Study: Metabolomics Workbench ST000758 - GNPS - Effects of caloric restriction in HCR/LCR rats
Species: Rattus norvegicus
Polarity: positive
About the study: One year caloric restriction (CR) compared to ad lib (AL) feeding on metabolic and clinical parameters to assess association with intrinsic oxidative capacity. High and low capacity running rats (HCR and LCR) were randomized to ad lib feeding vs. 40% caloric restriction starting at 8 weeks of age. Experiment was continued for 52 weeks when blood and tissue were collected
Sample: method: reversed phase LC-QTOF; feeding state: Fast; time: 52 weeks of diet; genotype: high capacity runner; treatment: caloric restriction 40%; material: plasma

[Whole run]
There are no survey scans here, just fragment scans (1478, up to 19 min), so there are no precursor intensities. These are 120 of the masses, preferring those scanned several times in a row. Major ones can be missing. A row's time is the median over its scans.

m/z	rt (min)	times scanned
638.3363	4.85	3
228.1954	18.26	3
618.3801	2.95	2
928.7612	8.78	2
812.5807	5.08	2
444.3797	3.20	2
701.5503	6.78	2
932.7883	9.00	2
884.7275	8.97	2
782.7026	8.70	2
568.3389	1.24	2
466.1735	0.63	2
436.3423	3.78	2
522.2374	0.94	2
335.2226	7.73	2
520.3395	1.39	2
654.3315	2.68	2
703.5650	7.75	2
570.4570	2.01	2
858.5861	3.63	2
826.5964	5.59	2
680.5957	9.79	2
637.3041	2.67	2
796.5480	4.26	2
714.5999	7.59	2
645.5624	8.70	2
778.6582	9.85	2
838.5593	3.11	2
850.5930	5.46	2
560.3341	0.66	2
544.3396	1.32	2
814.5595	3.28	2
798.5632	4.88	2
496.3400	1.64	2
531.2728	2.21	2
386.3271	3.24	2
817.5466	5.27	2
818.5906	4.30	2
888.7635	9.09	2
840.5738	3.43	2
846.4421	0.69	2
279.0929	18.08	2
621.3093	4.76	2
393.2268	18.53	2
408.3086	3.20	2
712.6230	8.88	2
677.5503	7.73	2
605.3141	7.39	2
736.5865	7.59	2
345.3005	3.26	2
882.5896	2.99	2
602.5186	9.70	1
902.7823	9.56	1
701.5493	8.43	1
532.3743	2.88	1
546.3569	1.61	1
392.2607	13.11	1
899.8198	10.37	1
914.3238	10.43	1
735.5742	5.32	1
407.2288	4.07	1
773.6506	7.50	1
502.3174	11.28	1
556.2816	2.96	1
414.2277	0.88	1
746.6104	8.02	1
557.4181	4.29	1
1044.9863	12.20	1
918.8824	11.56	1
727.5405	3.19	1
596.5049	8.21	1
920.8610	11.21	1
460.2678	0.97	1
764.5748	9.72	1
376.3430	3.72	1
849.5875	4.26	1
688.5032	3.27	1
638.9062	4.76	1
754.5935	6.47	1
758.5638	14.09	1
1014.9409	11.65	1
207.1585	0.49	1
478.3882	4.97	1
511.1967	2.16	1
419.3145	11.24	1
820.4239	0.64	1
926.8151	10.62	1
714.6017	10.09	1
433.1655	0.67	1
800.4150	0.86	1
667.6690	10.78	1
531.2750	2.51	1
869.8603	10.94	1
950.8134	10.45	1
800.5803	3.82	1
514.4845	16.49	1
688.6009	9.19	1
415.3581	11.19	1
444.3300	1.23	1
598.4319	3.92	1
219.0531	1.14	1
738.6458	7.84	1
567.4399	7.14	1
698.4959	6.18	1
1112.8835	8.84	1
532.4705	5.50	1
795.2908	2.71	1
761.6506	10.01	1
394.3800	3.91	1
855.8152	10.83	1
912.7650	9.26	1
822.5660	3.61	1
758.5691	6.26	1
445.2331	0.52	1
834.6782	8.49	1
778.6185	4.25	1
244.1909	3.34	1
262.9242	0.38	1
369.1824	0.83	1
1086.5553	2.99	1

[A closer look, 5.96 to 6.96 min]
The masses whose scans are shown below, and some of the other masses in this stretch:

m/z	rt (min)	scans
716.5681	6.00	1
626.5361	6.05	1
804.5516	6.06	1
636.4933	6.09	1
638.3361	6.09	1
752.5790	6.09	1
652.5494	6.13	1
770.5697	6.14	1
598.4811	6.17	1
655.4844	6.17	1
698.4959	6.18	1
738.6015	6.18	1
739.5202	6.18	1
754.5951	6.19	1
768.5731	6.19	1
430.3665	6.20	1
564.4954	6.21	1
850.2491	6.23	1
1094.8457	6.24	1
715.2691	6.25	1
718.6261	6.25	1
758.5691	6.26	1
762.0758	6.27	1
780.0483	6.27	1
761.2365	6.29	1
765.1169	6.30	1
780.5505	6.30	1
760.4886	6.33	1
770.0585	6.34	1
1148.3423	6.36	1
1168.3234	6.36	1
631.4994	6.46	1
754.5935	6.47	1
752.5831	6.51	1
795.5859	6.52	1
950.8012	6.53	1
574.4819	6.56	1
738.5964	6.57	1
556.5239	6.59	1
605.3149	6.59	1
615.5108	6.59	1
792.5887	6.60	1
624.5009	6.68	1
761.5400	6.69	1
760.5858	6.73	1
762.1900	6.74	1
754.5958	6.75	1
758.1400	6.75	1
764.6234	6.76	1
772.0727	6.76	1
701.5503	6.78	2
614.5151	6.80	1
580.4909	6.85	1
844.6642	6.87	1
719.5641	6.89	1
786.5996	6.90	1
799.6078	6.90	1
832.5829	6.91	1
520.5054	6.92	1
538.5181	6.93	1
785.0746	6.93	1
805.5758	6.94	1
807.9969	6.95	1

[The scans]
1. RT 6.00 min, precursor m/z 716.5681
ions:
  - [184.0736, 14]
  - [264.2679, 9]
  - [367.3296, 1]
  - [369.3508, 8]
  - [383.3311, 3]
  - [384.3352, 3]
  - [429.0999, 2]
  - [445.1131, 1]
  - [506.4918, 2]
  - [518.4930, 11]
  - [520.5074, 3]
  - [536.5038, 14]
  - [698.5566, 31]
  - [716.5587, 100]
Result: Neutral losses: H2O to 698.5566, C6H12O6 to 536.5038.

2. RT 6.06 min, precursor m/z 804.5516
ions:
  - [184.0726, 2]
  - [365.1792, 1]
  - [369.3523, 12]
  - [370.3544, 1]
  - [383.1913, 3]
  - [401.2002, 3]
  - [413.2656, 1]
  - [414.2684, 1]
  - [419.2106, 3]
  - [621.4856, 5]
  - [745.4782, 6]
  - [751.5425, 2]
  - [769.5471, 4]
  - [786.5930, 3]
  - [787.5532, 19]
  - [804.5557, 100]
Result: A weak lead: PC 36:4, C44H80NO8P, [M+Na]+. Confidence 0.61.
Peak assignments:
- 804.5557 = C44H80NNaO8P+ (precursor)
- 787.5532 = C44H79NNaO7P+•
- 745.4782 = C41H71NaO8P+ (loss of C3H9N)

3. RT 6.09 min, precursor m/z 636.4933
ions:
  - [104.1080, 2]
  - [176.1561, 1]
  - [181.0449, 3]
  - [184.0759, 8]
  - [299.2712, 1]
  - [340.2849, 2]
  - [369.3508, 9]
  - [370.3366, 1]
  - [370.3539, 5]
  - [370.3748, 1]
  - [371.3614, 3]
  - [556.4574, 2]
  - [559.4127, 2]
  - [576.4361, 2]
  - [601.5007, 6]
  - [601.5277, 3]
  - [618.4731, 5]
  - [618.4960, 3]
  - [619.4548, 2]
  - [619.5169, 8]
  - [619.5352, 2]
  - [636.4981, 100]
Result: A weak lead: LPC 26:0, C34H70NO7P, [M+H]+.

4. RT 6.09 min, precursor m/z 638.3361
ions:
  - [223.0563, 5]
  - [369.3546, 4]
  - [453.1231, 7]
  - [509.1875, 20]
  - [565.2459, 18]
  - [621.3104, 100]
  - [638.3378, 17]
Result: Ion formula probably C33H54NO7P2+. Confidence 0.59.
Possible structures for C33H50O7P2 [M+NH4]+ (probability):
- CC(C)(C)c1ccc(OP2OCC3(CO2)COP(=O)(Oc2ccc(C(C)(C)C)cc2C(C)(C)C)OC3)c(C(C)(C)C)c1 (0.22)
- other (0.78)
Peak assignments:
- 638.3378 = C33H54NO7P2+ (precursor)
- 621.3104 = C33H51O7P2+ (loss of NH3)
- 565.2459 = C29H43O7P2+ (loss of C4H11N)
- 509.1875 = C25H35O7P2+
- 453.1231 = C21H27O7P2+
- 369.3546 = C27H45+

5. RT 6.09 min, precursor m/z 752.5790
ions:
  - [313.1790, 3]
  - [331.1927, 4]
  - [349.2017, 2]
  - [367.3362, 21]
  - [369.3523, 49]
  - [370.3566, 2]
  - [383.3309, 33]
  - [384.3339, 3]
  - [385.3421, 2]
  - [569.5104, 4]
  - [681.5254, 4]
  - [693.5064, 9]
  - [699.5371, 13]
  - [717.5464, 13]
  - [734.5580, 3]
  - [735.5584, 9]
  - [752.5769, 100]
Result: Neutral losses: NH3 to 735.5584, H2O + NH3 to 717.5464, C3H9N to 693.5064.

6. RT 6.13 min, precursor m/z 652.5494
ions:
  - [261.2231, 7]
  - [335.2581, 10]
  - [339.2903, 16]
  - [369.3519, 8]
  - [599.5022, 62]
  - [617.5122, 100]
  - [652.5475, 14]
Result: Ion formula probably C39H74NO6+.
Peak assignments:
- 652.5475 = C39H74NO6+ (precursor)
- 617.5122 = C39H69O5+ (loss of H2O + NH3)
- 599.5022 = C39H67O4+ (loss of 2 H2O + NH3)
- 339.2903 = C21H39O3+
- 335.2581 = C21H35O3+
- 261.2231 = C18H29O+

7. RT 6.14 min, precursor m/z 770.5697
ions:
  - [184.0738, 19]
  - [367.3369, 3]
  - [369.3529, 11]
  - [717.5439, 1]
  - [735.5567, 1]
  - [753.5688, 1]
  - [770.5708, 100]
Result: Ion formula probably C43H81NO8P+. Confidence 0.80. Class: Glycerophospholipids.
Peak assignments:
- 770.5708 = C43H81NO8P+ (precursor)
- 717.5439 = C40H78O8P+ (loss of C3H3N)
- 369.3529 = C27H45+
- 367.3369 = C27H43+
- 184.0738 = C5H15NO4P+

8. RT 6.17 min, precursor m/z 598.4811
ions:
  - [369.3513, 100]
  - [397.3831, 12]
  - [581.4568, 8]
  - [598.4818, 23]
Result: A weak lead: CE 11:3;O2, C38H60O4, [M+NH4]+. Confidence 0.57.
Peak assignments:
- 598.4818 = C38H64NO4+ (precursor)
- 581.4568 = C38H61O4+ (loss of NH3)
- 397.3831 = C29H49+
- 369.3513 = C27H45+

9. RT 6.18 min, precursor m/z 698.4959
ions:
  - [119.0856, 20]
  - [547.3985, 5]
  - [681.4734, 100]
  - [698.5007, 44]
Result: Ion formula probably C42H68NO7+. Confidence 0.58.
Possible structures for C42H64O7 [M+NH4]+ (probability):
- CCCCCCCCCCCCCCCCCC(=O)OCC(O)C1OC(c2ccc(C)c(C)c2)OC2COC(c3ccc(C)c(C)c3)OC21 (0.14)
- other (0.86)
Peak assignments:
- 698.5007 = C42H68NO7+ (precursor)
- 681.4734 = C42H65O7+ (loss of NH3)
- 547.3985 = C33H55O6+
- 119.0856 = C9H11+

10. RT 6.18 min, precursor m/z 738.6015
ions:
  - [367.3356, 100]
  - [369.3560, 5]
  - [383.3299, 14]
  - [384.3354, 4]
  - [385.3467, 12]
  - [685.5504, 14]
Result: Ion formula probably C47H80NO5+. Confidence 0.59.
Possible structures for C47H76O5 [M+NH4]+ (probability):
- CCCCCC(O)C=CC1C(=O)CC(O)C1CC=CCCCC(=O)OC1CCC2(C)C(=CCC3C2CCC2(C)C(C(C)CCCC(C)C)CCC32)C1 (0.22)
- other (0.78)
Peak assignments:
- 385.3467 = C27H45O+
- 383.3299 = C27H43O+
- 367.3356 = C27H43+

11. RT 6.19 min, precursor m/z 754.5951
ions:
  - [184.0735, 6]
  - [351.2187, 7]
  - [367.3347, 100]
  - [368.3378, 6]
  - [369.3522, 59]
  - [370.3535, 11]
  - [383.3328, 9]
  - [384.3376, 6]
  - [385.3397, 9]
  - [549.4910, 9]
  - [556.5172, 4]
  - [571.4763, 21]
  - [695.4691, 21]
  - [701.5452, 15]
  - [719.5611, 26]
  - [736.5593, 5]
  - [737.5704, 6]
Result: Ion C47H80NO6+, likely [M+NH4]+ of C47H76O6; structure open. A better scan would help confirm this. Confidence 0.73.
Possible structures for C47H76O6 [M+NH4]+ (probability):
- CCCCCC(C=CC1C2CC(OO2)C1CC=CCCCC(=O)OC1CCC2(C)C(=CCC3C2CCC2(C)C(C(C)CCCC(C)C)CCC32)C1)OO (0.06)
- CCCCCC(O)C=CC1C(=O)CC(O)C1CC(=O)CCCCC(=O)OC1CCC2(C)C(=CCC3C2CCC2(C)C(C(C)CCCC(C)C)CCC32)C1 (in silico) (0.06)
- CCCCCC=CCC(C=CC1C2CC(OO2)C1CCCC(=O)OC1CCC2(C)C(=CCC3C2CCC2(C)C(C(C)CCCC(C)C)CCC32)C1)OO (0.04)
- CCCCCC=CC=CC1CC(C(CC=CCCCC(=O)OC2CCC3(C)C(=CCC4C3CCC3(C)C(C(C)CCCC(C)C)CCC43)C2)OO)OO1 (0.03)
- other (0.81)
Peak assignments:
- 737.5704 = C47H77O6+ (loss of NH3)
- 719.5611 = C47H75O5+ (loss of H2O + NH3)
- 571.4763 = C37H63O4+
- 549.4910 = C35H65O4+
- 383.3328 = C27H43O+
- 369.3522 = C27H45+
- 367.3347 = C27H43+
- 351.2187 = C20H31O5+

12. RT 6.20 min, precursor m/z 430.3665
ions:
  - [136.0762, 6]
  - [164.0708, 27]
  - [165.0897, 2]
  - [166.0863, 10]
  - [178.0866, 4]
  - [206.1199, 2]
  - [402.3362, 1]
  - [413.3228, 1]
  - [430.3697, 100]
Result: Ion formula probably C28H48NO2+. Confidence 0.84.
Peak assignments:
- 430.3697 = C28H48NO2+ (precursor)
- 402.3362 = C26H44NO2+ (loss of C2H4)
- 178.0866 = C10H12NO2+
- 166.0863 = C9H12NO2+
- 164.0708 = C9H10NO2+
- 136.0762 = C8H10NO+

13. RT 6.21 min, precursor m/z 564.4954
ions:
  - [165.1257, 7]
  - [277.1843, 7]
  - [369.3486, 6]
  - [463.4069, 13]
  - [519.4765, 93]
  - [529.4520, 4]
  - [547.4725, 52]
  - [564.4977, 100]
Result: Ion formula probably C35H66NO4+. Confidence 0.53.
Peak assignments:
- 564.4977 = C35H66NO4+ (precursor)
- 547.4725 = C35H63O4+ (loss of NH3)
- 519.4765 = C34H63O3+ (loss of CH3NO)

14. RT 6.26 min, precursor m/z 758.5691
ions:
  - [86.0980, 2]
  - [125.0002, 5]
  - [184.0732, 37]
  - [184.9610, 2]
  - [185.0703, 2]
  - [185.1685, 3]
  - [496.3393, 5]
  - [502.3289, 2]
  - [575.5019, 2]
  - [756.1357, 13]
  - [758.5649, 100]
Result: PC 34:2, C42H80NO8P, [M+H]+; phosphatidylcholine by its class-specific fragments.
Peak assignments:
- 758.5649 = C42H81NO8P+ (precursor)
- 575.5019 = C37H67O4+
- 502.3289 = C26H49NO6P+
- 496.3393 = C24H51NO7P+
- 184.0732 = C5H15NO4P+
- 125.0002 = C2H6O4P+

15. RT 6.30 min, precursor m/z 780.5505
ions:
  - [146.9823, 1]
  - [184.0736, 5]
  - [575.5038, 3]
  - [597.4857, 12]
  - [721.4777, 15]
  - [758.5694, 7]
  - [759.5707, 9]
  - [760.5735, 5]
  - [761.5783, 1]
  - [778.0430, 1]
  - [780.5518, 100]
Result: Appears at about the same time as scan 14, and together they fit one molecule, C42H80NO8P, as [M+H]+ there and [M+Na]+ here. A weak lead: PC 34:2, C42H80NO8P, [M+Na]+. Confidence 0.62.
Peak assignments:
- 780.5518 = C42H80NNaO8P+ (precursor)
- 721.4777 = C39H71NaO8P+ (loss of C3H9N)
- 146.9823 = C2H5NaO4P+

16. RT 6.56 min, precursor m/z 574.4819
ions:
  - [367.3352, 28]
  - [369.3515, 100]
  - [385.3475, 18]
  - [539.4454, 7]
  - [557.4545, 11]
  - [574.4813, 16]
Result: Ion C36H64NO4+, likely [M+NH4]+ of C36H60O4; structure open. Confidence 0.93. Class: Steroids and steroid derivatives.
Possible structures for C36H60O4 [M+NH4]+ (probability):
- CC(C)CCCC(C)C1CCC2C3CC=C4CC(OC(=O)CCCCCCCC(=O)O)CCC4(C)C3CCC12C (0.47)
- CC(C)CCCC(C)C1CCC2C3CC=C4CC(O)(OCCCCCC(=O)CCC=O)CCC4(C)C3CCC12C (0.04)
- COC(=O)CC(CC(C)C)C(=O)OC1CCC2(C)C(=CCC3C2CCC2(C)C(C(C)CCCC(C)C)CCC32)C1 (0.03)
- other (0.46)
Peak assignments:
- 574.4813 = C36H64NO4+ (precursor)
- 557.4545 = C36H61O4+ (loss of NH3)
- 539.4454 = C36H59O3+ (loss of H2O + NH3)
- 385.3475 = C27H45O+
- 369.3515 = C27H45+
- 367.3352 = C27H43+

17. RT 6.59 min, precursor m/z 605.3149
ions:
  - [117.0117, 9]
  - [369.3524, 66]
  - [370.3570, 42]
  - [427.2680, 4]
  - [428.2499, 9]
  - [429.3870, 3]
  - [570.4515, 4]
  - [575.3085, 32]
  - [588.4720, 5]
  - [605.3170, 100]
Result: Ion formula probably C33H51O6P2+. This spectrum alone may not be enough to confirm it. Confidence 0.53.
Possible structures for C33H50O6P2 [M+H]+ (probability):
- Bis (2,4-di-tert-butylphenyl) pentaerythritol diphosphite, CC(C)(C)c1ccc(OP2OCC3(CO2)COP(Oc2ccc(C(C)(C)C)cc2C(C)(C)C)OC3)c(C(C)(C)C)c1 (0.43)
- other (0.57)
Peak assignments:
- 605.3170 = C33H51O6P2+ (precursor)
- 575.3085 = C32H49O5P2+ (loss of CH2O)
- 428.2499 = C26H37O3P+•
- 369.3524 = C27H45+

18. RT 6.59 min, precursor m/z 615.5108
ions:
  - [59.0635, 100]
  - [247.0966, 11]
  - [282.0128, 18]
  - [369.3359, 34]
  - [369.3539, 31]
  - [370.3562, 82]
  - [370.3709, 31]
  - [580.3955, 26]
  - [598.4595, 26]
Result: Ion formula probably C38H67N2O4+. Another ion of the same compound would help confirm this. Confidence 0.62.
Peak assignments:
- 370.3709 = C23H48NO2+
- 369.3539 = C27H45+
- 369.3359 = C23H45O3+
- 247.0966 = C14H15O4+

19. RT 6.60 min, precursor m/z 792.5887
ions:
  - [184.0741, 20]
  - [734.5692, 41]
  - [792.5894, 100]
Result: Ion formula probably C46H83NO7P+. A better scan would help confirm this.

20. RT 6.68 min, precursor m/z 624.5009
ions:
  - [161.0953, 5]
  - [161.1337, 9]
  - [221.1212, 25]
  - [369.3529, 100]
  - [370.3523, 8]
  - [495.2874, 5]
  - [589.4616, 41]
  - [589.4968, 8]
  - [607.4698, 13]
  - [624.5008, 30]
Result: The ion is C40H66NO4+. Confidence 0.98. Class: Steroids and steroid derivatives.
Peak assignments:
- 624.5008 = C40H66NO4+ (precursor)
- 607.4698 = C40H63O4+ (loss of NH3)
- 589.4616 = C40H61O3+ (loss of H2O + NH3)
- 369.3529 = C27H45+
- 221.1212 = C16H15N+•
- 161.1337 = C12H17+

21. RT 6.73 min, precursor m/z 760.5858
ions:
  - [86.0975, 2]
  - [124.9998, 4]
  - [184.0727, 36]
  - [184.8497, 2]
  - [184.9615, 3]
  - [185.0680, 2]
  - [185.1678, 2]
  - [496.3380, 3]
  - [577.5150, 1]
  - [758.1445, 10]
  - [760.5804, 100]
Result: PC 34:1, C42H82NO8P, [M+H]+; phosphatidylcholine by its class-specific fragments.
Peak assignments:
- 760.5804 = C42H83NO8P+ (precursor)
- 496.3380 = C24H51NO7P+
- 184.0727 = C5H15NO4P+
- 124.9998 = C2H6O4P+
- 86.0975 = C5H12N+

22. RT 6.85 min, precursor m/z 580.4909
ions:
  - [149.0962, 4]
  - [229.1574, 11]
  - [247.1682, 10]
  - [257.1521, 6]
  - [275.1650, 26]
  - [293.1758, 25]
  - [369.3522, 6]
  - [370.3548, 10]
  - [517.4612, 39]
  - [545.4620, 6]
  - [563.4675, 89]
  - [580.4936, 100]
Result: Ion C35H66NO5+, likely [M+NH4]+ of C35H62O5; structure open. Confidence 0.88.
Peak assignments:
- 580.4936 = C35H66NO5+ (precursor)
- 563.4675 = C35H63O5+ (loss of NH3)
- 517.4612 = C34H61O3+ (loss of CH5NO2)
- 293.1758 = C17H25O4+
- 275.1650 = C17H23O3+
- 247.1682 = C16H23O2+
- 149.0962 = C10H13O+

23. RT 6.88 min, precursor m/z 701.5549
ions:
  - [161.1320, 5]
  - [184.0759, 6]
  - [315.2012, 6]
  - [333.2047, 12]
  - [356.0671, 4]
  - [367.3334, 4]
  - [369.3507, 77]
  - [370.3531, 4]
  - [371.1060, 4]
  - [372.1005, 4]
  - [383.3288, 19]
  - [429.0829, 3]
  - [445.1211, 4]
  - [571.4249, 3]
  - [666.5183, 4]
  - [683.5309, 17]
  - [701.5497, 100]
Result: Tentative formulas, best first: C39H78N2O6P+ 0.10.

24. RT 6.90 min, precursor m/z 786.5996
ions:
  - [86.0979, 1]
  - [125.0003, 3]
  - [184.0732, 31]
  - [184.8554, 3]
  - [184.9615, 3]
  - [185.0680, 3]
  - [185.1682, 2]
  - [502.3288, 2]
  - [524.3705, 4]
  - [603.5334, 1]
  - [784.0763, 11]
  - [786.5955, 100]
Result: Fragments are those of a phosphatidylcholine. Mass fits PC 36:2, C44H84NO8P, as [M+H]+.
Peak assignments:
- 786.5955 = C44H85NO8P+ (precursor)
- 603.5334 = C39H71O4+
- 524.3705 = C26H55NO7P+
- 502.3288 = C26H49NO6P+
- 184.0732 = C5H15NO4P+
- 125.0003 = C2H6O4P+

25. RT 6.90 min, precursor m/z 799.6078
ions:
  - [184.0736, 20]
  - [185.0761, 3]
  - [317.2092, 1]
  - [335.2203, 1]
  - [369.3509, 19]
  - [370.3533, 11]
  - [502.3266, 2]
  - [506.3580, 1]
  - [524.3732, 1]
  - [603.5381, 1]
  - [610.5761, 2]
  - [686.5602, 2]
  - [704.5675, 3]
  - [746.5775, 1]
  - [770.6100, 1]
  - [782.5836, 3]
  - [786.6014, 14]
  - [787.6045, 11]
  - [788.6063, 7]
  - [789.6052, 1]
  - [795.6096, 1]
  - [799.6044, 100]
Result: Ion formula probably C45H85NO8P+. The selected precursor is its M+1 isotope peak. Confidence 0.51.

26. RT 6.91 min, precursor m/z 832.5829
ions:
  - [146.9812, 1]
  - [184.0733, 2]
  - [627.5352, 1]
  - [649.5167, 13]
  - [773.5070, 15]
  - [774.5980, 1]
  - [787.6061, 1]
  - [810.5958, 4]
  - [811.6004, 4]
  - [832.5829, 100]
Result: Ion C46H84NNaO8P+, likely [M+Na]+ of C46H84NO8P; structure open. Confidence 0.78. Class: Glycerophospholipids.
Peak assignments:
- 832.5829 = C46H84NNaO8P+ (precursor)
- 773.5070 = C43H75NaO8P+ (loss of C3H9N)
- 146.9812 = C2H5NaO4P+

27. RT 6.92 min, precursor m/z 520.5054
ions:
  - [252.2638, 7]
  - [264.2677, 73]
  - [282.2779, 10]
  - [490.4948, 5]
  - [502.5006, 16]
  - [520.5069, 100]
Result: The ion is C34H66NO2+. Confidence 1.00. Class: Sphingolipids.
Peak assignments:
- 520.5069 = C34H66NO2+ (precursor)
- 502.5006 = C34H64NO+ (loss of H2O)
- 282.2779 = C18H36NO+
- 264.2677 = C18H34N+

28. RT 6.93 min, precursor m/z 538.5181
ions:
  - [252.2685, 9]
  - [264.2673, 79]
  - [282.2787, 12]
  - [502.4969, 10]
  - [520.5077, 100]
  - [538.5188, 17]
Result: Lipid: Cer 18:1;O2/16:0 (C34H67NO3, [M+H]+).
Peak assignments:
- 538.5188 = C34H68NO3+ (precursor)
- 520.5077 = C34H66NO2+ (loss of H2O)
- 502.4969 = C34H64NO+ (loss of 2 H2O)
- 282.2787 = C18H36NO+
- 252.2685 = C17H34N+

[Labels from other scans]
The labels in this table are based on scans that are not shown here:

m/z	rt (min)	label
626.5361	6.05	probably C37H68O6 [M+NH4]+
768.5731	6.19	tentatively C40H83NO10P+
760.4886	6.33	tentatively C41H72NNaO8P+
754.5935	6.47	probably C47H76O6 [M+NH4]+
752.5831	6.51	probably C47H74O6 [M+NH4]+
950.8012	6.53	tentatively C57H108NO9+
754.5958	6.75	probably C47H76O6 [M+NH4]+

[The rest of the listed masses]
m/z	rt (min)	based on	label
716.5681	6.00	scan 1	not assigned
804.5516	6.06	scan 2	tentatively PC 36:4, C44H80NO8P [M+Na]+
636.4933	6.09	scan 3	tentatively LPC 26:0, C34H70NO7P [M+H]+
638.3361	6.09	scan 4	tentatively C33H54NO7P2+
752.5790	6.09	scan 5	not assigned
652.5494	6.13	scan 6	tentatively C39H74NO6+
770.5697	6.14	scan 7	tentatively C43H81NO8P+
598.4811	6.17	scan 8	tentatively CE 11:3;O2, C38H60O4 [M+NH4]+
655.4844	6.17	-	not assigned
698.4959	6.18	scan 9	tentatively C42H68NO7+
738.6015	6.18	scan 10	tentatively C47H80NO5+
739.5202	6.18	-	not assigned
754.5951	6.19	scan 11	probably C47H76O6 [M+NH4]+
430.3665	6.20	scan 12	tentatively C28H48NO2+
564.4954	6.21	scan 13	tentatively C35H66NO4+
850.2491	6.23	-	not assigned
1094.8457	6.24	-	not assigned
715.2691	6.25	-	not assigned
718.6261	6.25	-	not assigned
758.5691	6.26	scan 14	PC 34:2, C42H80NO8P [M+H]+
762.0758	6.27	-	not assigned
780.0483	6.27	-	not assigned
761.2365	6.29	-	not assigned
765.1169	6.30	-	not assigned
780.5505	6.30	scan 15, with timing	probably [M+Na]+ of the molecule that gives 758.5691 (PC 34:2)
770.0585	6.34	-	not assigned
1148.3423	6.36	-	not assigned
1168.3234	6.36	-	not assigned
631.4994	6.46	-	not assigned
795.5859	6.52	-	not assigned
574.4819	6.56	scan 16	probably C36H60O4 [M+NH4]+
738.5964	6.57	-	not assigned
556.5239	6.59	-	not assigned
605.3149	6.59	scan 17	tentatively C33H51O6P2+
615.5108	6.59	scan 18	tentatively C38H67N2O4+
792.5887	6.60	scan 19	tentatively C46H83NO7P+
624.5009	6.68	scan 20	C40H66NO4+
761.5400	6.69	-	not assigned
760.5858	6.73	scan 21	PC 34:1, C42H82NO8P [M+H]+
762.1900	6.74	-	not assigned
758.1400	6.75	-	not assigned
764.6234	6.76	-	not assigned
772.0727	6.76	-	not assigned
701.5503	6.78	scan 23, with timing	probably [M+H-2H2O]+ of the molecule that gives 754.5958 (C47H76O6)
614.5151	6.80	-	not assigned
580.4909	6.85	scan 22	probably C35H62O5 [M+NH4]+
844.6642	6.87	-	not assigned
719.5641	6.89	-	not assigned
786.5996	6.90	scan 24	PC 36:2, C44H84NO8P [M+H]+
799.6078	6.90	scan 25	perhaps an isotope peak of C45H85NO8P+
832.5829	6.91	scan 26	probably C46H84NO8P [M+Na]+
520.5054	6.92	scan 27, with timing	probably [M+H-H2O]+ of the molecule that gives 538.5181 (Cer 18:1;O2/16:0)
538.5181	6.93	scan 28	Cer 18:1;O2/16:0, C34H67NO3 [M+H]+
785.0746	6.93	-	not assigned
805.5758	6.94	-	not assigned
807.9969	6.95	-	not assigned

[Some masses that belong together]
- At 6.26 min, 2 masses probably come from one molecule, PC 34:2 (C42H80NO8P): 758.5691 [M+H]+ and 780.5505 [M+Na]+.
- At 6.75 min, 2 masses probably come from one molecule, C47H76O6: 754.5958 [M+NH4]+ and 701.5503 [M+H-2H2O]+.
- At 6.93 min, 2 masses probably come from one molecule, Cer 18:1;O2/16:0 (C34H67NO3): 538.5181 [M+H]+ and 520.5054 [M+H-H2O]+.